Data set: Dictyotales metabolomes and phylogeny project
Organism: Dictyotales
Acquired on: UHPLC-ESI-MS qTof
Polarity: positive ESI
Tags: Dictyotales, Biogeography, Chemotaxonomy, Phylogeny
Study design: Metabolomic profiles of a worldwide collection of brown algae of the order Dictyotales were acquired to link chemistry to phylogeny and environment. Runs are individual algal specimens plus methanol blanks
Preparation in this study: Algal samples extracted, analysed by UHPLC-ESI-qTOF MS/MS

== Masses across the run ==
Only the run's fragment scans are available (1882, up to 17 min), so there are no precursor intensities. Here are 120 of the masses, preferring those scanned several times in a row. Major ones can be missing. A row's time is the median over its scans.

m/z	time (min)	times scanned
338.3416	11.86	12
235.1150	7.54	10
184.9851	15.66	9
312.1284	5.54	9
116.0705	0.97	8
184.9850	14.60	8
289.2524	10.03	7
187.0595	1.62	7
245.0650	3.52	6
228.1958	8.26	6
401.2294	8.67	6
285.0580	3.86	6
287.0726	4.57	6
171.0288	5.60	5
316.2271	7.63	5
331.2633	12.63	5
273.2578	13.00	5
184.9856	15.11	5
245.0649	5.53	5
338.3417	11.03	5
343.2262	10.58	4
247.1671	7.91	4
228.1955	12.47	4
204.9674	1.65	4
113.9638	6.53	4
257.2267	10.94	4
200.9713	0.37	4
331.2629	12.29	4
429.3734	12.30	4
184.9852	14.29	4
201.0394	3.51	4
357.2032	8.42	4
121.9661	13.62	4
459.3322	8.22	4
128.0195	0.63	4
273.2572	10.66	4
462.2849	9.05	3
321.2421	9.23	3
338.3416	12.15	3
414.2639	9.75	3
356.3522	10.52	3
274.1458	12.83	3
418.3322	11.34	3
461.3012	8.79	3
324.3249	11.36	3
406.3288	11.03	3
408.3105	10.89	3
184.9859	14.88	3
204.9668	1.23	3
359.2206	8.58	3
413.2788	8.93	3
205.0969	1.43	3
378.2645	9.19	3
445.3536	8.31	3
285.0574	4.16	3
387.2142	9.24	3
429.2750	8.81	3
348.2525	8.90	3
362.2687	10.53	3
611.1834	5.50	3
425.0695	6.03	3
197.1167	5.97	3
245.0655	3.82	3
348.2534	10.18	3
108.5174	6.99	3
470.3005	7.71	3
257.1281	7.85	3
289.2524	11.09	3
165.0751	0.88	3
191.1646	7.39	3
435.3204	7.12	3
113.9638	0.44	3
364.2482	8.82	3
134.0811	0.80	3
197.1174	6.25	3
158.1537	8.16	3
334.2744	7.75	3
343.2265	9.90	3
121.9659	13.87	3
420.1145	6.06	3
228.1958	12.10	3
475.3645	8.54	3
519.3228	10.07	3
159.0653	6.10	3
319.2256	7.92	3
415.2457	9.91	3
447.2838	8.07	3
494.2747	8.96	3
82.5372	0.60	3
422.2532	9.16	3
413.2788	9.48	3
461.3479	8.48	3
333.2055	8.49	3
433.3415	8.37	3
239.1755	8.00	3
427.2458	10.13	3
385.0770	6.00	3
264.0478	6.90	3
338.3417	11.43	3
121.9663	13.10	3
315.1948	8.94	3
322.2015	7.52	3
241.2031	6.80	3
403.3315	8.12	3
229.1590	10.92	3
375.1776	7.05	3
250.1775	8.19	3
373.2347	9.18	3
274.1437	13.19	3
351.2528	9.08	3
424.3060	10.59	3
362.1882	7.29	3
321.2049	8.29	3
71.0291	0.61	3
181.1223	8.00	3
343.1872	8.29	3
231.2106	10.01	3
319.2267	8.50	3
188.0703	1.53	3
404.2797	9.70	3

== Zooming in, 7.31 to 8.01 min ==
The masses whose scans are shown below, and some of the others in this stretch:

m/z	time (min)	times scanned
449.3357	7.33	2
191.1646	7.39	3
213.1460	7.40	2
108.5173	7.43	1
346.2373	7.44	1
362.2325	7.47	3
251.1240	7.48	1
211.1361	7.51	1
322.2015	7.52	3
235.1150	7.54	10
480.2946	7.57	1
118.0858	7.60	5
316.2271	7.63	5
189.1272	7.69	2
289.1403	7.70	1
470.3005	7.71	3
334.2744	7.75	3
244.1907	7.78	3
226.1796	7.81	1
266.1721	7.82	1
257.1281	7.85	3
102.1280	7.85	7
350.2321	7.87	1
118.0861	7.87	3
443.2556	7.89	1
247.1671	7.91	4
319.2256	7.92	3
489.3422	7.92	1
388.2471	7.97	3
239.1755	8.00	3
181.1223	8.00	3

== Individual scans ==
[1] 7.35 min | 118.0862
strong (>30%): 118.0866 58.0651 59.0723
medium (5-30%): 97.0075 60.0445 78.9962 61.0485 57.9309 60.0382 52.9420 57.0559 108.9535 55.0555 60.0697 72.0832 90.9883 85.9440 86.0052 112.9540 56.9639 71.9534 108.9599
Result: The ion is C5H12NO2+. (p = 1.00). Class: Carboxylic acids and derivatives.
Annotated peaks: 58.0651: C3H8N+ (C2H4O2 lost); 60.0445: C2H6NO+ (C3H6O lost); 118.0866: precursor

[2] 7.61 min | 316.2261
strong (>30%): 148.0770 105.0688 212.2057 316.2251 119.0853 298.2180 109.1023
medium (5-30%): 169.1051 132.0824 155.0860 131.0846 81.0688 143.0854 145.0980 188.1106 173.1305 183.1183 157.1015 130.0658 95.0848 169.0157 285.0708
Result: The ion is C20H30NO2+.

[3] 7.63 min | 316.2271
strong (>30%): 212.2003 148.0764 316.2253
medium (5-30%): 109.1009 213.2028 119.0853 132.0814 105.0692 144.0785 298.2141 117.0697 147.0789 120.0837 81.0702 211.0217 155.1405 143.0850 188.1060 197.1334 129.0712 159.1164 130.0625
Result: The ion is C20H30NO2+. (p = 0.91).
Annotated peaks: 81.0702: C6H9+; 105.0692: C8H9+; 109.1009: C8H13+; 117.0697: C9H9+; 119.0853: C9H11+; 132.0814: C9H10N+; 143.0850: C11H11+; 148.0764: C9H10NO+; 159.1164: C12H15+; 188.1060: C12H14NO+; 197.1334: C15H17+; 212.2003: C13H26NO+; 316.2253: precursor

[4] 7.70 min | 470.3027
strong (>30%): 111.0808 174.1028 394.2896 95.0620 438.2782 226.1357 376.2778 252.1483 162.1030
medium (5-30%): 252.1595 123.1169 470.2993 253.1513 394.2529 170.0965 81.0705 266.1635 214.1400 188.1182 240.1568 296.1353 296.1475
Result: Mass differences fit CH4O to 438.2782. By mass alone: 170.0965 C12H12N+, 123.1169 C9H15+, 111.0808 C7H11O+, 81.0705 C6H9+.

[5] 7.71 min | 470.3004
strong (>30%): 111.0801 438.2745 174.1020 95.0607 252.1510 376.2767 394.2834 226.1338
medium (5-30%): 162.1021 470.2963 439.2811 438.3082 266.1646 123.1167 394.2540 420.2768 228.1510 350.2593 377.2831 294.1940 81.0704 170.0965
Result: Ranked ion formulas (unconfirmed): C27H40N3O4+ 0.18. Mass differences fit CH4O to 438.2745. By mass alone: 174.1020 C10H12N3+, 170.0965 C12H12N+, 162.1021 C9H12N3+, 123.1167 C9H15+, 95.0607 C5H7N2+, 81.0704 C6H9+.

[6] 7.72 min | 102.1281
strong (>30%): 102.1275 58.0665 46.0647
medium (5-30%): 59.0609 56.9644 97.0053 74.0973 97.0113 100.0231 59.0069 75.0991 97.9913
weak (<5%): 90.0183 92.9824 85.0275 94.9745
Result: The ion is C6H16N+. A better scan would help confirm this.

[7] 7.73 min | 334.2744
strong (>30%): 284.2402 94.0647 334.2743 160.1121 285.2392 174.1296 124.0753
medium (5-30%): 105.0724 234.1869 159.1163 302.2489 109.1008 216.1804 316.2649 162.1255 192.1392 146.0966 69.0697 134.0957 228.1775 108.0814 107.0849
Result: Best ion formula, uncertain: C21H36NO2+. (p = 0.86).
Annotated peaks: 69.0697: C5H9+; 94.0647: C6H8N+; 107.0849: C8H11+; 108.0814: C7H10N+; 109.1008: C8H13+; 124.0753: C7H10NO+; 134.0957: C9H12N+; 146.0966: C10H12N+; 159.1163: C12H15+; 160.1121: C11H14N+; 192.1392: C12H18NO+; 302.2489: C20H32NO+ (CH4O lost); 316.2649: C21H34NO+ (H2O lost); 334.2743: precursor
Structure candidates, most likely first: pregnenolone, CC(=O)C1CCC2C3CC=C4CC(O)CCC4(C)C3CCC12C as [M+NH4]+, p=0.22; 5beta-pregnan-3,20-dione, CC(=O)C1CCC2C3CCC4CC(=O)CCC4(C)C3CCC12C as [M+NH4]+, p=0.04; COC1CC2(C)C(C#N)CCC2C2CCCCC(O)CCC(C)C12 as [M+H]+, p=0.03; something else, p=0.71

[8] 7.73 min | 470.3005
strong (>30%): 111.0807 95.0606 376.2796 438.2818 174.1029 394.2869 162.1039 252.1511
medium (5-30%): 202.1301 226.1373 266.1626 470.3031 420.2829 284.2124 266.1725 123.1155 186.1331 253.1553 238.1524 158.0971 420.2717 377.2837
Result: By mass alone: 158.0971 C11H12N+, 111.0807 C7H11O+, 95.0606 C5H7N2+.

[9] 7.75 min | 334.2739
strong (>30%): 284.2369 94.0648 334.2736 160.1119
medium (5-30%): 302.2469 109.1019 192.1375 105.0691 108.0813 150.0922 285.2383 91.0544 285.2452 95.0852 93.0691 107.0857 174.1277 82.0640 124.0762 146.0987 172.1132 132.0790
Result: Likely formula C21H35NO2 ([M+H]+, ion C21H36NO2+). (p = 0.81).
Annotated peaks: 91.0544: C7H7+; 93.0691: C7H9+; 94.0648: C6H8N+; 95.0852: C7H11+; 105.0691: C8H9+; 107.0857: C8H11+; 108.0813: C7H10N+; 109.1019: C8H13+; 124.0762: C7H10NO+; 150.0922: C9H12NO+; 160.1119: C11H14N+; 174.1277: C12H16N+; 192.1375: C12H18NO+; 284.2369: C20H30N+; 285.2452: C20H31N+•; 302.2469: C20H32NO+ (CH4O lost); 334.2736: precursor

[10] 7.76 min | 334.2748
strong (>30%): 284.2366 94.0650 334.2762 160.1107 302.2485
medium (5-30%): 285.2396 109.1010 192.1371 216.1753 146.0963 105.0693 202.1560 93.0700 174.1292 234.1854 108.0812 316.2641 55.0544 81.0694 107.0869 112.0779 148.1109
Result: Likely formula C21H35NO2 ([M+H]+, ion C21H36NO2+). (p = 0.80).
Annotated peaks: 55.0544: C4H7+; 81.0694: C6H9+; 93.0700: C7H9+; 94.0650: C6H8N+; 105.0693: C8H9+; 108.0812: C7H10N+; 109.1010: C8H13+; 146.0963: C10H12N+; 216.1753: C15H22N+; 234.1854: C15H24NO+; 284.2366: C20H30N+; 302.2485: C20H32NO+ (CH4O lost); 316.2641: C21H34NO+ (H2O lost); 334.2762: precursor

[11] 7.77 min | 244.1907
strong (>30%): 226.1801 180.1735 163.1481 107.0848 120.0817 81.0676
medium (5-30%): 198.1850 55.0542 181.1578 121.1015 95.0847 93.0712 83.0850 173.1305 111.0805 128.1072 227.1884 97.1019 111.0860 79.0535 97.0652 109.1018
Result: Likely formula C13H25NO3 ([M+H]+, ion C13H26NO3+). (p = 0.93). Class: Fatty Acyls.
Annotated peaks: 55.0542: C4H7+; 79.0535: C6H7+; 83.0850: C6H11+; 95.0847: C7H11+; 97.0652: C6H9O+; 97.1019: C7H13+; 107.0848: C8H11+; 109.1018: C8H13+; 111.0805: C7H11O+; 120.0817: C8H10N+; 121.1015: C9H13+; 128.1072: C7H14NO+; 163.1481: C12H19+; 181.1578: C12H21O+ (CH5NO2 lost); 198.1850: C12H24NO+ (CH2O2 lost); 226.1801: C13H24NO2+ (H2O lost)
Structure candidates for C13H25NO3 [M+H]+, most likely first: 13-amino-13-oxotridecanoic acid, NC(=O)CCCCCCCCCCCC(=O)O (in silico), p=0.21; something else, p=0.79

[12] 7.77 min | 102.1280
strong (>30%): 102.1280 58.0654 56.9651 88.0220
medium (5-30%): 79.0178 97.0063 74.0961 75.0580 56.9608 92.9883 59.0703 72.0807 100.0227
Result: [M+H]+ of C6H15N; best candidate, uncertain: Triethylamine, CCN(CC)CC.

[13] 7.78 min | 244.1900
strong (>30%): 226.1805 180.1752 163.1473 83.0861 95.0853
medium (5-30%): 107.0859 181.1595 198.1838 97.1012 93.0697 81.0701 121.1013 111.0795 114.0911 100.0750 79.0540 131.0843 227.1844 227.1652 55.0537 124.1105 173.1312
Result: The ion is C13H26NO3+. (p = 1.00). Class: Fatty Acyls.
Annotated peaks: 55.0537: C4H7+; 79.0540: C6H7+; 81.0701: C6H9+; 83.0861: C6H11+; 93.0697: C7H9+; 95.0853: C7H11+; 97.1012: C7H13+; 100.0750: C5H10NO+; 107.0859: C8H11+; 111.0795: C7H11O+; 114.0911: C6H12NO+; 121.1013: C9H13+; 163.1473: C12H19+; 180.1752: C12H22N+ (CH2O2 + H2O lost); 181.1595: C12H21O+ (CH5NO2 lost); 226.1805: C13H24NO2+ (H2O lost); 227.1652: C13H23O3+ (NH3 lost)

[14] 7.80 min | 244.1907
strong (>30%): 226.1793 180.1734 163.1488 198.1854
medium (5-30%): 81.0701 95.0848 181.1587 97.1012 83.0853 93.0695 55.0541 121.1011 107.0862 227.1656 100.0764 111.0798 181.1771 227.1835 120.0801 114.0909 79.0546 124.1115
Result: Likely formula C13H25NO3 ([M+H]+, ion C13H26NO3+). (p = 0.95). Class: Fatty Acyls.
Annotated peaks: 55.0541: C4H7+; 79.0546: C6H7+; 81.0701: C6H9+; 83.0853: C6H11+; 93.0695: C7H9+; 95.0848: C7H11+; 97.1012: C7H13+; 100.0764: C5H10NO+; 107.0862: C8H11+; 111.0798: C7H11O+; 114.0909: C6H12NO+; 120.0801: C8H10N+; 121.1011: C9H13+; 124.1115: C8H14N+; 163.1488: C12H19+; 181.1587: C12H21O+ (CH5NO2 lost); 198.1854: C12H24NO+ (CH2O2 lost); 226.1793: C13H24NO2+ (H2O lost)
Structure candidates for C13H25NO3 [M+H]+, most likely first: 13-amino-13-oxotridecanoic acid, NC(=O)CCCCCCCCCCCC(=O)O (in silico), p=0.21; something else, p=0.79

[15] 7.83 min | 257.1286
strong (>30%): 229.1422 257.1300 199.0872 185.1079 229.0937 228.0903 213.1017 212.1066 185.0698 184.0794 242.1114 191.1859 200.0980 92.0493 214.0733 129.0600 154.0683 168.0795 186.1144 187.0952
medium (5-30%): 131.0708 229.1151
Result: Best ion formula, uncertain: C15H17N2O2+. Much of the strong signal is not assigned to this ion.

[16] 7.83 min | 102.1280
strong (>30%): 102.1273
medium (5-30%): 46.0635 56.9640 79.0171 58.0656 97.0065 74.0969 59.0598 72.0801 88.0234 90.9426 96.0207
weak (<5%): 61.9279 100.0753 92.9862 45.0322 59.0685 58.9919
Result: The ion is C6H16N+. A better scan would help confirm this.

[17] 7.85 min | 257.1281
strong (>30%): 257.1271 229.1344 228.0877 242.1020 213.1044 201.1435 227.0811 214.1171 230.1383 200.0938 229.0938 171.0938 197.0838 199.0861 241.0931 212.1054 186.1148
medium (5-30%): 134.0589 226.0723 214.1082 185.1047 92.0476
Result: The ion is C15H17N2O2+.

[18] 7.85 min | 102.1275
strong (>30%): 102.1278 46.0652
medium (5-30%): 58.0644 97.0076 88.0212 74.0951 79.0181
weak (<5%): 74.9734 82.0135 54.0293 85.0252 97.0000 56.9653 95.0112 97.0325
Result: The ion is C6H16N+. A better scan would help confirm this.

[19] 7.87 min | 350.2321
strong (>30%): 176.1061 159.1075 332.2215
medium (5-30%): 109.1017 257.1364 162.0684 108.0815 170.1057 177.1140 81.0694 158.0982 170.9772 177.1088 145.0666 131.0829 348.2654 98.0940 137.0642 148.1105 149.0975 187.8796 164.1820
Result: The ion is C20H32NO4+.

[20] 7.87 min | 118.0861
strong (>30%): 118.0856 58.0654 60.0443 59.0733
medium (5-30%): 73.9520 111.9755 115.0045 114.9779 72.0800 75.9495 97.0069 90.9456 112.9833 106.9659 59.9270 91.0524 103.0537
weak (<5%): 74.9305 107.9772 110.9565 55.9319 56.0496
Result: The ion is C5H12NO2+. (p = 1.00). Class: Carboxylic acids and derivatives.
Annotated peaks: 56.0496: C3H6N+ (C2H6O2 lost); 58.0654: C3H8N+ (C2H4O2 lost); 60.0443: C2H6NO+ (C3H6O lost); 72.0800: C4H10N+ (CH2O2 lost); 118.0856: precursor

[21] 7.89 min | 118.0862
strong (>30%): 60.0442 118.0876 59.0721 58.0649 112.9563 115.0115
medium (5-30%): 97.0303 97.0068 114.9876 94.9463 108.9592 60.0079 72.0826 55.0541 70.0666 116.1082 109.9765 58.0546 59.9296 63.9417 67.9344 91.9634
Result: The ion is C5H12NO2+. (p = 0.98).
Annotated peaks: 55.0541: C4H7+ (CH5NO2 lost); 58.0649: C3H8N+ (C2H4O2 lost); 60.0079: CH2NO2+ (C4H10 lost); 60.0442: C2H6NO+ (C3H6O lost); 118.0876: precursor

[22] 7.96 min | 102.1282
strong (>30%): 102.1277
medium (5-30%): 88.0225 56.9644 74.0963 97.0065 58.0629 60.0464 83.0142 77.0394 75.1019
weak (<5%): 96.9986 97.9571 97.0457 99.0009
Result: The ion is C6H16N+. A better scan would help confirm this.

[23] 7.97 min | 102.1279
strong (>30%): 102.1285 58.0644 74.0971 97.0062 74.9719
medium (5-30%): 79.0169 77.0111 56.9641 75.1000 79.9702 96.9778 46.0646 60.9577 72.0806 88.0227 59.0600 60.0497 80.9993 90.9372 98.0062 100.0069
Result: Mass differences fit C2H4 to 74.0971, C4H8 to 46.0646. By mass alone: 74.0971 C4H12N+, 72.0806 C4H10N+, 58.0644 C3H8N+, 46.0646 C2H8N+.

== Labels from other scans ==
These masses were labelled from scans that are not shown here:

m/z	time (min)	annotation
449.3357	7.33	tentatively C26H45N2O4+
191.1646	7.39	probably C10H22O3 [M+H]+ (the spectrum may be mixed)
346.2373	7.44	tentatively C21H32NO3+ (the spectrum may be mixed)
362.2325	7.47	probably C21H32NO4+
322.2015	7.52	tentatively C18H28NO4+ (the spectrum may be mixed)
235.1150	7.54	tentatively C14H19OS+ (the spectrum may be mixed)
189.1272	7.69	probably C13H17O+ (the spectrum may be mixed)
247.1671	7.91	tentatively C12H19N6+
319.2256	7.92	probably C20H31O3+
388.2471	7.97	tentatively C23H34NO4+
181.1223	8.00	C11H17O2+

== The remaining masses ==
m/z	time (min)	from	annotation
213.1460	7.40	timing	probably [M+Na]+ of the molecule that gives 191.1646 (C10H22O3)
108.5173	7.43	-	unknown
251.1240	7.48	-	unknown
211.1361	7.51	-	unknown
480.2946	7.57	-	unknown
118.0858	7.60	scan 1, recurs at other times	C5H12NO2+ (perhaps background, or a peak's tail)
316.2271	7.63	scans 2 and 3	probably C20H30NO2+
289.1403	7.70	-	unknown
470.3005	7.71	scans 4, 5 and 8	unknown
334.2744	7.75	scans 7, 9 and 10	probably C21H35NO2 [M+H]+
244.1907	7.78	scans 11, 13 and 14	probably C13H25NO3 [M+H]+
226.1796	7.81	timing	probably [M+H-H2O]+ of the molecule that gives 244.1907 (C13H25NO3)
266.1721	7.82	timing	probably [M+Na]+ of the molecule that gives 244.1907 (C13H25NO3)
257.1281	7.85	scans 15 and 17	tentatively C15H17N2O2+ (the spectrum may be mixed)
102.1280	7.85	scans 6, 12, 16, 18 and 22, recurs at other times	tentatively Triethylamine, C6H15N [M+H]+, usually a lab contaminant (perhaps background, or a peak's tail)
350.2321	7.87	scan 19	probably C20H32NO4+
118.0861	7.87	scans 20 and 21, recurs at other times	C5H12NO2+ (perhaps background, or a peak's tail)
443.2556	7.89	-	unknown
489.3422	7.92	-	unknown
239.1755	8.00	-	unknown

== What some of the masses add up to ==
- At 7.39 min, 2 masses probably come from one molecule, C10H22O3: 191.1646 [M+H]+ and 213.1460 [M+Na]+.
- At 7.78 min, 3 masses probably come from one molecule, C13H25NO3: 244.1907 [M+H]+, 266.1721 [M+Na]+ and 226.1796 [M+H-H2O]+.